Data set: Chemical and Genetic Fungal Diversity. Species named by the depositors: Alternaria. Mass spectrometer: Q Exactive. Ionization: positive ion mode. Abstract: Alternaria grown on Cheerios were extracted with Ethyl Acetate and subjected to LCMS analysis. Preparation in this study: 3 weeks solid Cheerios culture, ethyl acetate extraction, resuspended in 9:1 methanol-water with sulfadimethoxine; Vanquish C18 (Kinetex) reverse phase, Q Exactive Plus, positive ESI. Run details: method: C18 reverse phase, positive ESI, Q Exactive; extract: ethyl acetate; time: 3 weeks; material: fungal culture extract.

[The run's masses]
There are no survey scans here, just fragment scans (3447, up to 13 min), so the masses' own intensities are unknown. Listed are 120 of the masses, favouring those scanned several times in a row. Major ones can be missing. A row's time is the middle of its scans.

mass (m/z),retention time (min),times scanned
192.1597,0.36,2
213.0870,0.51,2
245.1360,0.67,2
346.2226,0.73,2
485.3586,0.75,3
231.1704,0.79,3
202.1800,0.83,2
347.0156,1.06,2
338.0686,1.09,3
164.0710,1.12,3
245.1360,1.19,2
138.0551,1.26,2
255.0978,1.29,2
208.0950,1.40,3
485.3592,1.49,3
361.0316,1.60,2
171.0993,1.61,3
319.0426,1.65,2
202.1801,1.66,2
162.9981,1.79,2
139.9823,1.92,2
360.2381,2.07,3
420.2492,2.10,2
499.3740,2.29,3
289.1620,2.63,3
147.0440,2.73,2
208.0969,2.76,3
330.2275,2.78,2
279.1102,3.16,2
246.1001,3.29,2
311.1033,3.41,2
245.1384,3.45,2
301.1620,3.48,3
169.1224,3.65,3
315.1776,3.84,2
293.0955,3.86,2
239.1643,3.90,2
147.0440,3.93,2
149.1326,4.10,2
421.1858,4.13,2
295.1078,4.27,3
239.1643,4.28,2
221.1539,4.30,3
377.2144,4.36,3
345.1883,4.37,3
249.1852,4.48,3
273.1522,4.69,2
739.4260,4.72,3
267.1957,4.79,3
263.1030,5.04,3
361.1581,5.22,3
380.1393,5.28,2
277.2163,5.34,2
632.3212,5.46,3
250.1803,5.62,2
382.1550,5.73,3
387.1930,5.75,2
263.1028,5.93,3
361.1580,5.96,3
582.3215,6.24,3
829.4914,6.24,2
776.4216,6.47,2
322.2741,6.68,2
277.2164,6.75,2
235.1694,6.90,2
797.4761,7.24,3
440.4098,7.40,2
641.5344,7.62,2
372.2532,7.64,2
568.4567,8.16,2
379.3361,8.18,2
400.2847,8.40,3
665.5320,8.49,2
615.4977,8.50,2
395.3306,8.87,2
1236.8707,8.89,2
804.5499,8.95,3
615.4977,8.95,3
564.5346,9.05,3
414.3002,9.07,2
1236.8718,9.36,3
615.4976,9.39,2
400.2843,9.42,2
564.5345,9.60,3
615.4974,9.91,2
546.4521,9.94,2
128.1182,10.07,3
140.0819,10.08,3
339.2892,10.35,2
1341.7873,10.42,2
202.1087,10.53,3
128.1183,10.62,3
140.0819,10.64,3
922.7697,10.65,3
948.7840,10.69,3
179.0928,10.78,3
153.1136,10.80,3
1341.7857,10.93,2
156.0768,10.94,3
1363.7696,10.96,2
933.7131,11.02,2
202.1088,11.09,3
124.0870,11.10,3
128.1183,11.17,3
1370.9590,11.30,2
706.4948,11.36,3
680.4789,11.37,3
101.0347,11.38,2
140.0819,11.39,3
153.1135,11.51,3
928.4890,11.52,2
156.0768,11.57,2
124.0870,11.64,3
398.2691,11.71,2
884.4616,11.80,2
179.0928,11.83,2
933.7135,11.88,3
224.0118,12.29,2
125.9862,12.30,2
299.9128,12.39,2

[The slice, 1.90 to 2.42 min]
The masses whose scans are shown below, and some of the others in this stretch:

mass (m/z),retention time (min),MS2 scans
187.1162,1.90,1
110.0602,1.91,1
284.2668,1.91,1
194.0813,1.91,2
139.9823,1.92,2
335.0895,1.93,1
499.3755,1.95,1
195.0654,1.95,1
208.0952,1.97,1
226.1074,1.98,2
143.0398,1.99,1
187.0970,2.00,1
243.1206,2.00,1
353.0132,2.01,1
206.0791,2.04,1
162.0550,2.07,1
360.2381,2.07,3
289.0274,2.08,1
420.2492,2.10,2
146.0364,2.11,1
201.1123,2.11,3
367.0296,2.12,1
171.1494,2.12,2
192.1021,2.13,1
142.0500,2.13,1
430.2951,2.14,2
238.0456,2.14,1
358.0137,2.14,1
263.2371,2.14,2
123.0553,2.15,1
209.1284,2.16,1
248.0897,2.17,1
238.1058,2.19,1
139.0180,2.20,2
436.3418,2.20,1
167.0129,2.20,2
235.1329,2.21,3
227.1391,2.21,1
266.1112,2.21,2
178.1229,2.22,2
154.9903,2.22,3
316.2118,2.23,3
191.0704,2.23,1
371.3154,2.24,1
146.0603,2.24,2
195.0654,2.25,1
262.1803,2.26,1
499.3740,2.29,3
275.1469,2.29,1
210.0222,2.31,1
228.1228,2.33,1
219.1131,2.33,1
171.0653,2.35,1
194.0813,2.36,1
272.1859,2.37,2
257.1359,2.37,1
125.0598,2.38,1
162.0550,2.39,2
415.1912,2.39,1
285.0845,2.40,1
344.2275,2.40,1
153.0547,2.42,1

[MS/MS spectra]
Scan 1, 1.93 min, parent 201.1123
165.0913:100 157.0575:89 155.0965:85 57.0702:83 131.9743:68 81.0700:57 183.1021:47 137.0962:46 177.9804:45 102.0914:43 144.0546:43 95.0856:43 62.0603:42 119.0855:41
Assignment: Ion C10H17O4+, likely [M+H]+ of C10H16O4; structure open.

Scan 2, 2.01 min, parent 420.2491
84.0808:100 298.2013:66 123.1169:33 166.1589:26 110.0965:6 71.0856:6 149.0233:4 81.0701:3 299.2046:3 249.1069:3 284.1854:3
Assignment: Tentative formulas, best first: C22H34N3O5+, score 0.54; C18H40NNaO6P+, score 0.22. The first would be C22H33N3O5 as [M+H]+. Assuming C22H34N3O5+: peaks explained: 298.2013 C16H28NO4+, 166.1589 C11H20N+, 123.1169 C9H15+, 110.0965 C7H12N+, 84.0808 C5H10N+, 71.0856 C5H11+. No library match.

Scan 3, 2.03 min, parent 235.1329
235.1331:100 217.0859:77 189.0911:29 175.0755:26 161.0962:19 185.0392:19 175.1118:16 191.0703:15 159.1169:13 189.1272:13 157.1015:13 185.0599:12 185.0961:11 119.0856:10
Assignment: Composition C14H19O3+; not identified further. Class: Pyrans.
Annotated peaks: 235.1331 C14H19O3+ (precursor); 191.0703 C11H11O3+ loss of C3H8; 189.1272 C13H17O+ loss of CH2O2; 189.0911 C12H13O2+ loss of C2H6O; 185.0961 C13H13O+; 175.1118 C12H15O+ loss of C2H4O2; 175.0755 C11H11O2+ loss of C3H8O; 161.0962 C11H13O+ loss of C3H6O2; 159.1169 C12H15+ loss of C2H4O3; 157.1015 C12H13+ loss of C2H6O3; 119.0856 C9H11+
Ranked candidates for C14H18O3 [M+H]+: Phomenin B, CC=C(C)C=C(C)c1cc(OC)c(C)c(=O)o1: 0.11; CC=C(C)C=C(C)c1oc(=O)cc(OC)c1C: 0.07; other: 0.82

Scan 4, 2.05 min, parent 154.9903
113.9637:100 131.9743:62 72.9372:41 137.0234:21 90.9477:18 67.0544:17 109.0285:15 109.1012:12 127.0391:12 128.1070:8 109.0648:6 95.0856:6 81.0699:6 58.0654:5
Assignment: Reads as iron adduct ion (FeC4H7N2O+).

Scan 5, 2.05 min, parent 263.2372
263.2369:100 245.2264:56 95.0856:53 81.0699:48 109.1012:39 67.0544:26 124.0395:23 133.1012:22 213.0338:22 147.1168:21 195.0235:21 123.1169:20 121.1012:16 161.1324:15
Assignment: Composition C18H31O+; not identified further. Class: Fatty Acyls.
Annotated peaks: 263.2369 C18H31O+ (precursor); 245.2264 C18H29+ loss of H2O; 161.1324 C12H17+; 147.1168 C11H15+; 133.1012 C10H13+; 123.1169 C9H15+; 121.1012 C9H13+; 109.1012 C8H13+; 95.0856 C7H11+; 81.0699 C6H9+; 67.0544 C5H7+

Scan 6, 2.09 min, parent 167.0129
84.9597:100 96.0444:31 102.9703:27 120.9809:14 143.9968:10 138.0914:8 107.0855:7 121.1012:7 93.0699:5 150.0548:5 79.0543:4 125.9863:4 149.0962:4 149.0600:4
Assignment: Reads as calcium adduct ion (CaC5H7N2O2+). A better scan would help confirm this.

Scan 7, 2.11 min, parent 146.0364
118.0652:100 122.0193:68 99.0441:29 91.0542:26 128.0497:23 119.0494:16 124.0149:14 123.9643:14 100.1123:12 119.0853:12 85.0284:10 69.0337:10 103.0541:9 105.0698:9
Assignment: Small ions: 69.0337 C4H5O+. No confident formula. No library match.

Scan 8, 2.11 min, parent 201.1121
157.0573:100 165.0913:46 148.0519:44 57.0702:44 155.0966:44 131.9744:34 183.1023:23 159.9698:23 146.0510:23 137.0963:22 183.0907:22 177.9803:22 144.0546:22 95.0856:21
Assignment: Precursor loses H2O to 183.1023, 2 H2O to 165.0913, CH2O2 + H2O to 137.0963. Small ions: 137.0963 C9H13O+, 95.0856 C7H11+, 57.0702 C4H9+. No confident formula. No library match.

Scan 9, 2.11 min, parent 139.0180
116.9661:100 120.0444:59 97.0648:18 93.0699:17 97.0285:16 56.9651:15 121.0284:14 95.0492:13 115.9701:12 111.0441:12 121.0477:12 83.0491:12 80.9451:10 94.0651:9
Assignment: No confident formula. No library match.

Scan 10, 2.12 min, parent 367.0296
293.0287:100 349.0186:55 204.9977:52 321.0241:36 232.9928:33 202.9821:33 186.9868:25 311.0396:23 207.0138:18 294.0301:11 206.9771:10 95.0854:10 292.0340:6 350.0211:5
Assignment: The ion is best explained as C15H11O11+.
Annotated peaks: 349.0186 C15H9O10+ loss of H2O; 321.0241 C14H9O9+ loss of CH2O2; 311.0396 C13H11O9+ loss of C2O2; 293.0287 C13H9O8+ loss of C2H2O3; 232.9928 C7H5O9+; 206.9771 C5H3O9+; 204.9977 C6H5O8+

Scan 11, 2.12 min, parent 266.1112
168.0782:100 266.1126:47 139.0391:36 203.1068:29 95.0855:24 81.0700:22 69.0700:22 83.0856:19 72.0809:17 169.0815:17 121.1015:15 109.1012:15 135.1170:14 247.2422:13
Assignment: Small ions: 139.0391 C7H7O3+, 83.0856 C6H11+, 81.0700 C6H9+, 72.0809 C4H10N+, 69.0700 C5H9+. No confident formula. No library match.

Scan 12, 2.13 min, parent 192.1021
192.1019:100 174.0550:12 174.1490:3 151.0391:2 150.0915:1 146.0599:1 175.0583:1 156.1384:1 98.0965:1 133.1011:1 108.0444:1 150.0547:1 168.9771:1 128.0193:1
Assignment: Ion formula probably C11H14NO2+. A better scan would help confirm this.

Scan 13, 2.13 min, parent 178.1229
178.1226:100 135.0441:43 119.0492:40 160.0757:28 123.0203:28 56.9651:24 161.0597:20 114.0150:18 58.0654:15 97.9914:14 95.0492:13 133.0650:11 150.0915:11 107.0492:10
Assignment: Ion formula probably C11H16NO+.

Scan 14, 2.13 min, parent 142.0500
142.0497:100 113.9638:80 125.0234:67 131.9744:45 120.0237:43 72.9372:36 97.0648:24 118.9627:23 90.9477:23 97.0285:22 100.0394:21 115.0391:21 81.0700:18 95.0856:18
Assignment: Composition C6H8NO3+; not identified further. A better scan would help confirm this.

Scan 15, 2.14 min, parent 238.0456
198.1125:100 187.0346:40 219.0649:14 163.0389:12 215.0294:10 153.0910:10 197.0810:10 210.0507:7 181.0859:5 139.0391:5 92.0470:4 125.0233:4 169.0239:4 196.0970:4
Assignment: Small ions: 139.0391 C7H7O3+. No confident formula. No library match.

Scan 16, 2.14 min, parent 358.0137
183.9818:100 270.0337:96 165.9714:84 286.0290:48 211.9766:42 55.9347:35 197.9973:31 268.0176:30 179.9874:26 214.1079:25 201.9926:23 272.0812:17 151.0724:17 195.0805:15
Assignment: Reads as iron adduct ion (FeC16H14O6+).

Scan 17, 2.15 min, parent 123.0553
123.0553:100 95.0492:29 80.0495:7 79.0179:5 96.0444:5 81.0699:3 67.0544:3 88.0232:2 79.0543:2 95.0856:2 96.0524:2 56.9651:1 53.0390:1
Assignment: Composition C6H7N2O+; not identified further.

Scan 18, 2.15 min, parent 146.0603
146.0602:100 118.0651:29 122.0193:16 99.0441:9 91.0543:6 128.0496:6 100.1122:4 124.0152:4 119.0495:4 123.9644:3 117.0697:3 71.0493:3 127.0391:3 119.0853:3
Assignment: Ion formula probably C9H8NO+.
Annotated peaks: 146.0602 C9H8NO+ (precursor); 128.0496 C9H6N+ loss of H2O; 119.0495 C8H7O+ loss of HCN; 118.0651 C8H8N+ loss of CO; 91.0543 C7H7+ loss of C2HNO

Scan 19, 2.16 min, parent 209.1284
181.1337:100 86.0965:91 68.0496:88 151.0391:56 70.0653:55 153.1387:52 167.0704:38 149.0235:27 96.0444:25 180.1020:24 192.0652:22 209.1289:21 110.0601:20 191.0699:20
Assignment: Ion formula probably C11H17N2O2+. A better scan would help confirm this.
Annotated peaks: 209.1289 C11H17N2O2+ (precursor); 181.1337 C10H17N2O+ loss of CO; 180.1020 C10H14NO2+ loss of CH3N; 153.1387 C9H17N2+ loss of C2O2; 110.0601 C6H8NO+ loss of C5H9NO; 96.0444 C5H6NO+; 86.0965 C5H12N+; 70.0653 C4H8N+; 68.0496 C4H6N+

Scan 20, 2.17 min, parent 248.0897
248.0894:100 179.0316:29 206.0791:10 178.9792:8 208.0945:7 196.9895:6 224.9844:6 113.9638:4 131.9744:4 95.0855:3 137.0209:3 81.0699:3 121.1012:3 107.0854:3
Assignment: [M+Na]+ of C11H15NO4; best candidate, uncertain: Etilevodopa, CCOC(=O)C(N)Cc1ccc(O)c(O)c1. A better scan would help confirm this.
Annotated peaks: 248.0894 C11H15NNaO4+ (precursor); 206.0791 C9H13NNaO3+ loss of C2H2O; 179.0316 C7H8NaO4+ loss of C4H7N; 137.0209 C5H6NaO3+; 121.1012 C9H13+; 107.0854 C8H11+; 95.0855 C7H11+; 81.0699 C6H9+
Ranked candidates for C11H15NO4 [M+Na]+: Etilevodopa, CCOC(=O)C(N)Cc1ccc(O)c(O)c1: 0.54; other: 0.46

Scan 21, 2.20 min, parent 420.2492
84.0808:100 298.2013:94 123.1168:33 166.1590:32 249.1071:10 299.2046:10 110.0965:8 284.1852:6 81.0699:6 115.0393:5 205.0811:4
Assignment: Small ions: 166.1590 C11H20N+, 123.1168 C9H15+, 115.0393 C5H7O3+, 110.0965 C7H12N+, 84.0808 C5H10N+, 81.0699 C6H9+. Commonly read as 84.0808 (lysine or pipecolate immonium), though other structures fit. Tentative formulas, best first: C22H34N3O5+, score 0.45. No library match.

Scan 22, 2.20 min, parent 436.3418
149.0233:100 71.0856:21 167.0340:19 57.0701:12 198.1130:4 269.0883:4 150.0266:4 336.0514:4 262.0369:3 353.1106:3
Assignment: Ion C26H46NO4+, likely [M+NH4]+ of C26H42O4; structure open. Class: Benzene and substituted derivatives.
Annotated peaks: 198.1130 C10H16NO3+; 167.0340 C8H7O4+; 149.0233 C8H5O3+; 71.0856 C5H11+; 57.0701 C4H9+
Ranked candidates for C26H42O4 [M+NH4]+: Dinonyl phthalate, CCCCCCCCCOC(=O)c1ccccc1C(=O)OCCCCCCCCC: 0.11; Octyl decyl phthalate, CCCCCCCCCCOC(=O)c1ccccc1C(=O)OCCCCCCCC: 0.05; 1-O-heptyl 2-O-undecyl benzene-1,2-dicarboxylate, CCCCCCCCCCCOC(=O)c1ccccc1C(=O)OCCCCCCC: 0.04; bis(2-ethylheptyl) benzene-1,2-dicarboxylate, CCCCCC(CC)COC(=O)c1ccccc1C(=O)OCC(CC)CCCCC: 0.03; other: 0.77

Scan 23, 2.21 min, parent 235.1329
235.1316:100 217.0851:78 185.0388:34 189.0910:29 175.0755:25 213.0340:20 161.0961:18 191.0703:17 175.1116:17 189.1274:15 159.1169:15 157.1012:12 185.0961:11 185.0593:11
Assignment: Composition C14H19O3+; not identified further.
Annotated peaks: 235.1316 C14H19O3+ (precursor); 191.0703 C11H11O3+ loss of C3H8; 189.1274 C13H17O+ loss of CH2O2; 189.0910 C12H13O2+ loss of C2H6O; 185.0961 C13H13O+; 175.1116 C12H15O+ loss of C2H4O2; 175.0755 C11H11O2+ loss of C3H8O; 161.0961 C11H13O+ loss of C3H6O2; 159.1169 C12H15+ loss of C2H4O3; 157.1012 C12H13+ loss of C2H6O3
Ranked candidates for C14H18O3 [M+H]+: CC1=CC2C(C(C)C)CC1C1C(=O)OC(=O)C21: 0.21; CC(C)C1=CC2C(C)CC1C1C(=O)OC(=O)C21: 0.03; other: 0.76

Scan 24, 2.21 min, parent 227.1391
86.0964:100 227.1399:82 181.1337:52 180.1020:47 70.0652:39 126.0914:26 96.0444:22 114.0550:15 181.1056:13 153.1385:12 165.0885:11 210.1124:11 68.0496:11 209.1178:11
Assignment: Ion C11H19N2O3+, likely [M+H]+ of C11H18N2O3; structure open. Class: Carboxylic acids and derivatives.
Annotated peaks: 227.1399 C11H19N2O3+ (precursor); 210.1124 C11H16NO3+ loss of NH3; 181.1337 C10H17N2O+ loss of CH2O2; 180.1020 C10H14NO2+ loss of CH5NO; 153.1385 C9H17N2+ loss of C2H2O3; 126.0914 C7H12NO+; 114.0550 C5H8NO2+; 96.0444 C5H6NO+; 86.0964 C5H12N+; 70.0652 C4H8N+; 68.0496 C4H6N+

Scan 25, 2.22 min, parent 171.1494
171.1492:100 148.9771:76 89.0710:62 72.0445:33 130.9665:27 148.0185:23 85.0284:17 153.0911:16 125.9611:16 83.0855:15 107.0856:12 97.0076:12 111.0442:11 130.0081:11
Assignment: Composition C9H19N2O+; not identified further. A better scan would help confirm this.

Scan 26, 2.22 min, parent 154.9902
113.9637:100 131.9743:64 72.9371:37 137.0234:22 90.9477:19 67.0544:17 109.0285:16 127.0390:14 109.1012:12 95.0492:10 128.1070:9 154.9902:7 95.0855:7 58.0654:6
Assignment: Reads as iron adduct ion (FeC4H7N2O+).

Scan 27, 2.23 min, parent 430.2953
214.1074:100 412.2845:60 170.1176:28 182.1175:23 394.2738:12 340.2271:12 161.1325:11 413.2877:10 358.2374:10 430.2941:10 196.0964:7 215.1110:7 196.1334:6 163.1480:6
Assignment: C26H39NO4, [M+H]+, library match (level 2). SMILES CCC(C)c1c(O)c(C(=O)C2C3C(C)CC(C)CC3C=CC2C2(C)OC2C)c(O)n1C.
Annotated peaks: 430.2941 C26H40NO4+ (precursor); 412.2845 C26H38NO3+ loss of H2O; 394.2738 C26H36NO2+ loss of 2 H2O; 358.2374 C22H32NO3+ (*C1C=CC2CC(C)CC(C)C2C1C(=O)c1c(O)c(C(C)CC)n(C)c1O); 340.2271 C22H30NO2+ loss of C4H10O2; 214.1074 C10H16NO4+; 196.1334 C11H18NO2+; 196.0964 C10H14NO3+ (*C(=O)c1c(O)c(C(C)CC)n(C)c1O); 182.1175 C10H16NO2+; 170.1176 C9H16NO2+ (*c1c(O)c(C(C)CC)n(C)c1O); 163.1480 C12H19+; 161.1325 C12H17+

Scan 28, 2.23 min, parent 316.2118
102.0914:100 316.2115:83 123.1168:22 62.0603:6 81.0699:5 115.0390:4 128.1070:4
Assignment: Ion C16H30NO5+, likely [M+H]+ of C16H29NO5; structure open. Class: Fatty Acyls.
Annotated peaks: 316.2115 C16H30NO5+ (precursor); 123.1168 C9H15+; 102.0914 C5H12NO+; 81.0699 C6H9+; 62.0603 C2H8NO+
Ranked candidates for C16H29NO5 [M+H]+: COC(=O)CCC(=O)OCCN1C(C)(C)CC(O)CC1(C)C: 0.11; CC1(C)CC(OC(=O)CCCC(=O)O)CC(C)(C)N1CCO (in silico): 0.03; COC(=O)CCC(=O)OC1CC(C)(C)N(CCO)C(C)(C)C1 (in silico): 0.03; other: 0.83

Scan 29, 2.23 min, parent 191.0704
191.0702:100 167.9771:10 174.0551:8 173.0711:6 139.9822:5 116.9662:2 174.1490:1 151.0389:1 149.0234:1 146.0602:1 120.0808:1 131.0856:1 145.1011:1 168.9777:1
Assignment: Composition C11H11O3+; not identified further. Possibly formed in the source.

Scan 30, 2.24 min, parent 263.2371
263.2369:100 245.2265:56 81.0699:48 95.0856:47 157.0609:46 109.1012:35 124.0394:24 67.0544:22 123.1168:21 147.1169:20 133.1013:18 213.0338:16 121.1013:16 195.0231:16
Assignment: Composition C18H31O+; not identified further.
Annotated peaks: 263.2369 C18H31O+ (precursor); 245.2265 C18H29+ loss of H2O; 147.1169 C11H15+; 133.1013 C10H13+; 123.1168 C9H15+; 121.1013 C9H13+; 109.1012 C8H13+; 95.0856 C7H11+; 81.0699 C6H9+; 67.0544 C5H7+

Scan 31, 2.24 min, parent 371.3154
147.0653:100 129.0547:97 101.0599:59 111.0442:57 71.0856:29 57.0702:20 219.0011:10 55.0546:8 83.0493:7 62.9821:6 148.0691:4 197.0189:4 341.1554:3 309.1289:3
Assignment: C22H42O4, seen as [M+H]+. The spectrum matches Di(2-ethylhexyl) adipate, CCCCC(CC)COC(=O)CCCCC(=O)OCC(CC)CCCC (MSI level 2). Class: Fatty Acyls.
Annotated peaks: 147.0653 C6H11O4+; 129.0547 C6H9O3+; 111.0442 C6H7O2+; 101.0599 C5H9O2+; 83.0493 C5H7O+; 71.0856 C5H11+; 57.0702 C4H9+ (*CCCC); 55.0546 C4H7+

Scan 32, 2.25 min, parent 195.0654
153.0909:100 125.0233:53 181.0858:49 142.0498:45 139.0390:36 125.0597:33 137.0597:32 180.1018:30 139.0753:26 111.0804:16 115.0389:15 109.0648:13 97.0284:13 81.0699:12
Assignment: Ion C10H11O4+, likely [M+H]+ of C10H10O4; structure open.
Annotated peaks: 139.0753 C8H11O2+ loss of C2O2; 139.0390 C7H7O3+ loss of C3H4O; 137.0597 C8H9O2+ loss of C2H2O2; 125.0597 C7H9O2+ loss of C3H2O2; 125.0233 C6H5O3+ loss of C4H6O; 115.0389 C5H7O3+ loss of C5H4O; 111.0804 C7H11O+ loss of C3O3; 109.0648 C7H9O+ loss of C3H2O3; 97.0284 C5H5O2+ loss of C5H6O2; 81.0699 C6H9+

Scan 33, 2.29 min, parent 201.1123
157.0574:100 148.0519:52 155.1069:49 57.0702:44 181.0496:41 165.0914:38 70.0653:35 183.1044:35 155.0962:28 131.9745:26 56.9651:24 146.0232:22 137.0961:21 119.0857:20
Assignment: Precursor loses 2 H2O to 165.0914, CH2O2 to 155.1069, CH2O2 + H2O to 137.0961. Small ions: 155.1069 C9H15O2+, 137.0961 C9H13O+, 70.0653 C4H8N+, 57.0702 C4H9+. Commonly read as 70.0653 (proline immonium), though other structures fit. No confident formula. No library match.

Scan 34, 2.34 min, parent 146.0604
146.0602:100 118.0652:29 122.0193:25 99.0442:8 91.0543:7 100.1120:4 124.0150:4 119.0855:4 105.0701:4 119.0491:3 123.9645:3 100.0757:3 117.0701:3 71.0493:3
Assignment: Ion formula probably C9H8NO+.

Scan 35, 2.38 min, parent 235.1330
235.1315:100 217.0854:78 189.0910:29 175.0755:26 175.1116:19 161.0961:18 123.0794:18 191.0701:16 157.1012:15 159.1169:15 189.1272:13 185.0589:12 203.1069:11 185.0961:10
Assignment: Composition C14H19O3+; not identified further. Class: Pyrans.
Annotated peaks: 235.1315 C14H19O3+ (precursor); 203.1069 C13H15O2+ loss of CH4O; 191.0701 C11H11O3+ loss of C3H8; 189.1272 C13H17O+ loss of CH2O2; 189.0910 C12H13O2+ loss of C2H6O; 185.0961 C13H13O+; 175.1116 C12H15O+ loss of C2H4O2; 175.0755 C11H11O2+ loss of C3H8O; 161.0961 C11H13O+ loss of C3H6O2; 159.1169 C12H15+ loss of C2H4O3; 157.1012 C12H13+ loss of C2H6O3
Ranked candidates for C14H18O3 [M+H]+: Phomenin B, CC=C(C)C=C(C)c1cc(OC)c(C)c(=O)o1: 0.10; CC=C(C)C=C(C)c1oc(=O)cc(OC)c1C: 0.07; other: 0.83

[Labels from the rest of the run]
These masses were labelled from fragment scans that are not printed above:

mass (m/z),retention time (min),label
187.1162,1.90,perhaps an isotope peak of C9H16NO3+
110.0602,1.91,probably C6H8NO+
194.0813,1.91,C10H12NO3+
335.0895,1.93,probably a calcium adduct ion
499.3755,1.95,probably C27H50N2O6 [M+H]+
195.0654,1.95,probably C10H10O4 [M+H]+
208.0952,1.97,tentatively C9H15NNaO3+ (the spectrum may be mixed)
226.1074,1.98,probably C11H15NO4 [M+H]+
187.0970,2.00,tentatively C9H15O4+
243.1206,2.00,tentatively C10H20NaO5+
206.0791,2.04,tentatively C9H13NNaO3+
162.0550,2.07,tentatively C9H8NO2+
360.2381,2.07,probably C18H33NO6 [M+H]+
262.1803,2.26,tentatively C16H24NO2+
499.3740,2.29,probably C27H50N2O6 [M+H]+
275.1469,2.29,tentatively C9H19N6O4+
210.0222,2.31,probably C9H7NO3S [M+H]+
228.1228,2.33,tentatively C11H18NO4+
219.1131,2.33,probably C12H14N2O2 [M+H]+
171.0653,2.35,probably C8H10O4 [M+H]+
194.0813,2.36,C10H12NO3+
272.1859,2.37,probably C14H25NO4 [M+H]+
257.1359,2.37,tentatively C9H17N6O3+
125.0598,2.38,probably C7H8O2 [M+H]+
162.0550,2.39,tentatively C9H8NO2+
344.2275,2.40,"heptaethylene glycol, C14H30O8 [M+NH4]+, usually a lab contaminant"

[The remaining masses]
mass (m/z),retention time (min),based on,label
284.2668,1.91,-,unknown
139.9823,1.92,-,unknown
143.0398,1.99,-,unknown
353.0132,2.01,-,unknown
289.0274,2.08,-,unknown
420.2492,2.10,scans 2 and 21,unknown
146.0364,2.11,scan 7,unknown
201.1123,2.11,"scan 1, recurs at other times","probably C10H16O4 [M+H]+ (perhaps background, or a peak's tail)"
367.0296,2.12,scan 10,C15H11O11+
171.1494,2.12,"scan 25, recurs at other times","probably C9H19N2O+ (perhaps background, or a peak's tail)"
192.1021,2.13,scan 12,tentatively C11H14NO2+
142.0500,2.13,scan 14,probably C6H8NO3+
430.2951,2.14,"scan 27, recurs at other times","putatively CCC(C)c1c(O)c(C(=O)C2C3C(C)CC(C)CC3C=CC2C2(C)OC2C)c(O)n1C, C26H39NO4 [M+H]+ (perhaps background, or a peak's tail)"
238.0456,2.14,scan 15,unknown
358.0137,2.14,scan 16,probably an iron adduct ion
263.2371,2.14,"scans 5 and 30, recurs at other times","C18H31O+ (perhaps background, or a peak's tail)"
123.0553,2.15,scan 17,probably C6H7N2O+
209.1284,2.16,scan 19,tentatively C11H17N2O2+
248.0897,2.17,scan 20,"tentatively Etilevodopa, C11H15NO4 [M+Na]+"
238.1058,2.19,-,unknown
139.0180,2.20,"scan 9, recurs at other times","unknown (perhaps background, or a peak's tail)"
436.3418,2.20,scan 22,probably C26H42O4 [M+NH4]+
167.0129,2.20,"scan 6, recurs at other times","probably a calcium adduct ion (perhaps background, or a peak's tail)"
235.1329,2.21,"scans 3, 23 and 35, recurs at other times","C14H19O3+ (perhaps background, or a peak's tail)"
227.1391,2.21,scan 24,probably C11H18N2O3 [M+H]+
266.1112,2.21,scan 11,unknown
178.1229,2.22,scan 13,tentatively C11H16NO+
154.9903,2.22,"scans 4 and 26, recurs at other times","probably an iron adduct ion (perhaps background, or a peak's tail)"
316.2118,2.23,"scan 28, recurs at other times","probably C16H29NO5 [M+H]+ (perhaps background, or a peak's tail)"
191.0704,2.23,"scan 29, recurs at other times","probably C11H11O3+ (perhaps background, or a peak's tail)"
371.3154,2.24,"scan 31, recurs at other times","putatively Di(2-ethylhexyl) adipate, C22H42O4 [M+H]+, usually a lab contaminant (perhaps background, or a peak's tail)"
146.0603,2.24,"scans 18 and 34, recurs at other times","tentatively C9H8NO+ (perhaps background, or a peak's tail)"
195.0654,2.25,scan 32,probably C10H10O4 [M+H]+
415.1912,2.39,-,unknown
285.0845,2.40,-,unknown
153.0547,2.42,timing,probably [M+H-H2O]+ of the molecule that gives 171.0653 (C8H10O4)

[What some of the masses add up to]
- At 2.35 min, 2 masses probably come from one molecule, C8H10O4: 171.0653 [M+H]+ and 153.0547 [M+H-H2O]+.